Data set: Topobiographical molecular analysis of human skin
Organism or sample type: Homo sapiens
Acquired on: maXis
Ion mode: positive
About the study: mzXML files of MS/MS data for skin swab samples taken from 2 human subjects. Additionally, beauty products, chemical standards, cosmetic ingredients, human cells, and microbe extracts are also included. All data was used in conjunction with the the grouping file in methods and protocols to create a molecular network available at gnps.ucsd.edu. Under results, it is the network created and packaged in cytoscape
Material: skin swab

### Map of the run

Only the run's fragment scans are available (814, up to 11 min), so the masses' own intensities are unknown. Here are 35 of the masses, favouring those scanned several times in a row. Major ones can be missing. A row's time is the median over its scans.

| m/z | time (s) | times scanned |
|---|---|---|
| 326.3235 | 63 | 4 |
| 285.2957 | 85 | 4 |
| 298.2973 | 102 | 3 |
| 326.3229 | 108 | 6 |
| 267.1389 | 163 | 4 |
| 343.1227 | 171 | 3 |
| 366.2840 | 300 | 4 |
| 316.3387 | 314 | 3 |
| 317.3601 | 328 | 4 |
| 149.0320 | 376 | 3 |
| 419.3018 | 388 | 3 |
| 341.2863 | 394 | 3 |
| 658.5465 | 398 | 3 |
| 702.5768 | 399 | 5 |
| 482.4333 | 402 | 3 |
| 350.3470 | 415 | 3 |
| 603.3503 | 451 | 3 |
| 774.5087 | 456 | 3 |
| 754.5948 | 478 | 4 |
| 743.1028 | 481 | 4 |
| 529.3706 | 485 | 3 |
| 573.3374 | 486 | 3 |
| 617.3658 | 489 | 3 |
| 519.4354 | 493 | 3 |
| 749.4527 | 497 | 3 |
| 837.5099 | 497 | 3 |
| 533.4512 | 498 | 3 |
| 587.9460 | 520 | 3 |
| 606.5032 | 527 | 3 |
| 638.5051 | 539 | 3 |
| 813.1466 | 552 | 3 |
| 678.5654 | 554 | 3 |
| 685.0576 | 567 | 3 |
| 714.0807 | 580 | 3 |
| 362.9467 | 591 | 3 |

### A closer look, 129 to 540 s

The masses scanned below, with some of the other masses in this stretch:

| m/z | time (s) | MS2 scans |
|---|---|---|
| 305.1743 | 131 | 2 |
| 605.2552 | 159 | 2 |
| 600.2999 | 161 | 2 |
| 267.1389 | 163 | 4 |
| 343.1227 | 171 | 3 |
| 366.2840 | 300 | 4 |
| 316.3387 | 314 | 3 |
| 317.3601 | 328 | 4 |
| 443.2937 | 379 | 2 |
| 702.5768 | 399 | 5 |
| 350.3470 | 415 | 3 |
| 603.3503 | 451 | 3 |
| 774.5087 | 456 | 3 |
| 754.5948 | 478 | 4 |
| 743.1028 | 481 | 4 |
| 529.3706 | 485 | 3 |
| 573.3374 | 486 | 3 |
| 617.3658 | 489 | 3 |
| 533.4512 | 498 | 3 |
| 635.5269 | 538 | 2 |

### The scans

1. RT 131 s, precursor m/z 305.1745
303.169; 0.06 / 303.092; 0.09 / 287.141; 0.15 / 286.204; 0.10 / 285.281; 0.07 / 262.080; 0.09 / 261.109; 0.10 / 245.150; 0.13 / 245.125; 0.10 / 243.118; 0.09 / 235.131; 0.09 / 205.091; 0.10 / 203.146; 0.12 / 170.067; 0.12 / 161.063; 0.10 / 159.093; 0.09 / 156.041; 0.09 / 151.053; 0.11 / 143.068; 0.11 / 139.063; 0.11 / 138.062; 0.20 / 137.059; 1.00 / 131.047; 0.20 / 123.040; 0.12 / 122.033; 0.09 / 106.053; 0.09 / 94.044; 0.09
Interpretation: Best ion formula, uncertain: C18H25O4+.
Peaks: 131.047: C9H7O+ loss of C9H18O3; 137.059: C8H9O2+ loss of C10H16O2; 143.068: C7H11O3+ loss of C11H14O; 151.053: C12H7+; 235.131: C14H19O3+ loss of C4H6O; 245.150: C16H21O2+ loss of C2H4O2; 261.109: C15H17O4+ loss of C3H8

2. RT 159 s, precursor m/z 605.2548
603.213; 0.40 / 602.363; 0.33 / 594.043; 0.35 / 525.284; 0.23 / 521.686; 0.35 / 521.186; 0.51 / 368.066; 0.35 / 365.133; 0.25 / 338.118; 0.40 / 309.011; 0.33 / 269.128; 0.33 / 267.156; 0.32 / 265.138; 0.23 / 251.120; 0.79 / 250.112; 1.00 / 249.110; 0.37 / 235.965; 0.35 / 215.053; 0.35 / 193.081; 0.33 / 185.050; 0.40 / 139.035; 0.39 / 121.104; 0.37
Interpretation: Best ion formula, uncertain: C29H42NaO12+. Another ion of the same compound would help confirm this.

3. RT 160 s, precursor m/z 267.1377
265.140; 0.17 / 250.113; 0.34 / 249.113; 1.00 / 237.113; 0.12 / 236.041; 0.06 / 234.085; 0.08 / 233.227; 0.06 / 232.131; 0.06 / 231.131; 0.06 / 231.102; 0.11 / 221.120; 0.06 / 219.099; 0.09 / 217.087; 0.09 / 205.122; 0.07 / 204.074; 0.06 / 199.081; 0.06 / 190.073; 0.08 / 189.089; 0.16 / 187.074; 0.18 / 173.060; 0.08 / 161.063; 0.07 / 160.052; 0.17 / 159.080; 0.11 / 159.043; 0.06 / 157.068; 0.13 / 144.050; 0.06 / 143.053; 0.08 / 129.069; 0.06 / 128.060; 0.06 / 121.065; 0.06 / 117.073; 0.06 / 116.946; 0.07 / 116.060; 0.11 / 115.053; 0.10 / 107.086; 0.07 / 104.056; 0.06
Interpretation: Reads as metal adduct ion.

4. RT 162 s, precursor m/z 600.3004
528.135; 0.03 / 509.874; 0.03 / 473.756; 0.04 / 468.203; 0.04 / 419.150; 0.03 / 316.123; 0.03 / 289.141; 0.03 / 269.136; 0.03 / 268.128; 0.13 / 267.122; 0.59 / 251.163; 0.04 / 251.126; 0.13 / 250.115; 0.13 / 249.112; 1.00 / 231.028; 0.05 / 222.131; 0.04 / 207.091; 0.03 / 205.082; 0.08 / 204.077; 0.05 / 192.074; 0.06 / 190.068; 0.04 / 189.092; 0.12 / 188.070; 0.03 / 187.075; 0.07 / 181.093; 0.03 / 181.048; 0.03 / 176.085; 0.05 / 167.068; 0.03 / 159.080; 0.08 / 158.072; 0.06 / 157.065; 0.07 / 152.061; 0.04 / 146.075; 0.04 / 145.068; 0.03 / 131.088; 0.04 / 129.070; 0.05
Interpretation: Best ion formula, uncertain: C29H46NO12+. A better scan would help confirm this.
Peaks: 129.070: C10H9+; 157.065: C11H9O+; 159.080: C11H11O+; 187.075: C12H11O2+; 222.131: C9H20NO5+; 231.028: C12H7O5+; 249.112: C14H17O4+; 251.126: C14H19O4+; 267.122: C14H19O5+

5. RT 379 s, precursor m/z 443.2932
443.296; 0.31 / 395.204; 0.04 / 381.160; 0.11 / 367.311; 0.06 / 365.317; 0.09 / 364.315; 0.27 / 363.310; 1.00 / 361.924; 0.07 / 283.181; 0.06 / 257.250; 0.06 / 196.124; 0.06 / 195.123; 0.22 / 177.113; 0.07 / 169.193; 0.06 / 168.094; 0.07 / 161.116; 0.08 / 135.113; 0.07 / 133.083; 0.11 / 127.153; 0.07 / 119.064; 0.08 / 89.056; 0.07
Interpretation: Likely formula C22H44O7 ([M+Na]+, ion C22H44NaO7+). Another ion of the same compound would help confirm this.
Peaks: 133.083: C6H13O3+; 161.116: C8H17O3+; 169.193: C12H25+; 195.123: C8H19O5+; 363.310: C20H43O5+ loss of C2HNaO2; 443.296: C22H44NaO7+ (precursor)

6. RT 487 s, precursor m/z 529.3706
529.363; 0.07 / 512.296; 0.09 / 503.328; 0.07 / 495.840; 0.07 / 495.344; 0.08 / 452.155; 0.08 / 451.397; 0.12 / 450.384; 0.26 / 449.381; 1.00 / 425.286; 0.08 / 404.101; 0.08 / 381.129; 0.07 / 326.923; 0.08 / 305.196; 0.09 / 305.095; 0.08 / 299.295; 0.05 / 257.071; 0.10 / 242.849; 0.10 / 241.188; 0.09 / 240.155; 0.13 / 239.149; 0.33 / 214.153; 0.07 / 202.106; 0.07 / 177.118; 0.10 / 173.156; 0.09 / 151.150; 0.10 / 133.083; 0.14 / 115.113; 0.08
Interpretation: Best ion formula, uncertain: C33H51O5+. The selected precursor is its M+2 isotope peak.

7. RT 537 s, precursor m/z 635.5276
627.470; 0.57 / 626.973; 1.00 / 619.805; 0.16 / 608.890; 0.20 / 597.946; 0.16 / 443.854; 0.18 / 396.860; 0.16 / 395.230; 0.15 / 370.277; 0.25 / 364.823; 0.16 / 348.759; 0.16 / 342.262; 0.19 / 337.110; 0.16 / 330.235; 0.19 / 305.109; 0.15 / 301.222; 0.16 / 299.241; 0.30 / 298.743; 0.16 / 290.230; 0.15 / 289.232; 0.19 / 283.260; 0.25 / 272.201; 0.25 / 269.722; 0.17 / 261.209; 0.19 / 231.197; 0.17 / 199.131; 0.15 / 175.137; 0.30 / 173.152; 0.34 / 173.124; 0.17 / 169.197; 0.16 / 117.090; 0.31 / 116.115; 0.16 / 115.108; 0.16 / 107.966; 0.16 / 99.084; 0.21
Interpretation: Best ion formula, uncertain: C39H71O6+. A better scan would help confirm this.

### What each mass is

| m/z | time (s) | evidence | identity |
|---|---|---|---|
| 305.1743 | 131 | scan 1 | tentatively C18H25O4+ |
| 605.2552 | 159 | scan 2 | tentatively C29H42NaO12+ |
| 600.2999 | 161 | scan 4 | tentatively C29H46NO12+ |
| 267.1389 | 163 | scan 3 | probably a metal adduct ion |
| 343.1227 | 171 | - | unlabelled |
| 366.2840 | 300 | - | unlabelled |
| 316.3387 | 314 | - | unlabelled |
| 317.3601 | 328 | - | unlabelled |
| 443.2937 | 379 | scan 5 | probably C22H44O7 [M+Na]+ |
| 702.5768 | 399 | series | probably an ethoxylated polymer, one of a series 44.026 Da apart in neutral mass |
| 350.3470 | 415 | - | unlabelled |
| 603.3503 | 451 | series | probably an ethoxylated polymer, one of a series 44.026 Da apart in neutral mass |
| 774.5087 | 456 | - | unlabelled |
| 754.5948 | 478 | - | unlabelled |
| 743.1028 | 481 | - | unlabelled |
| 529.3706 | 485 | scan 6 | perhaps an isotope peak of C33H51O5+ |
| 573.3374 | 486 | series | probably an ethoxylated polymer, one of a series 44.026 Da apart in neutral mass |
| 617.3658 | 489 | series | probably an ethoxylated polymer, one of a series 44.026 Da apart in neutral mass |
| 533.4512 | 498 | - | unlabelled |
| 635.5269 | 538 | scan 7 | tentatively C39H71O6+ |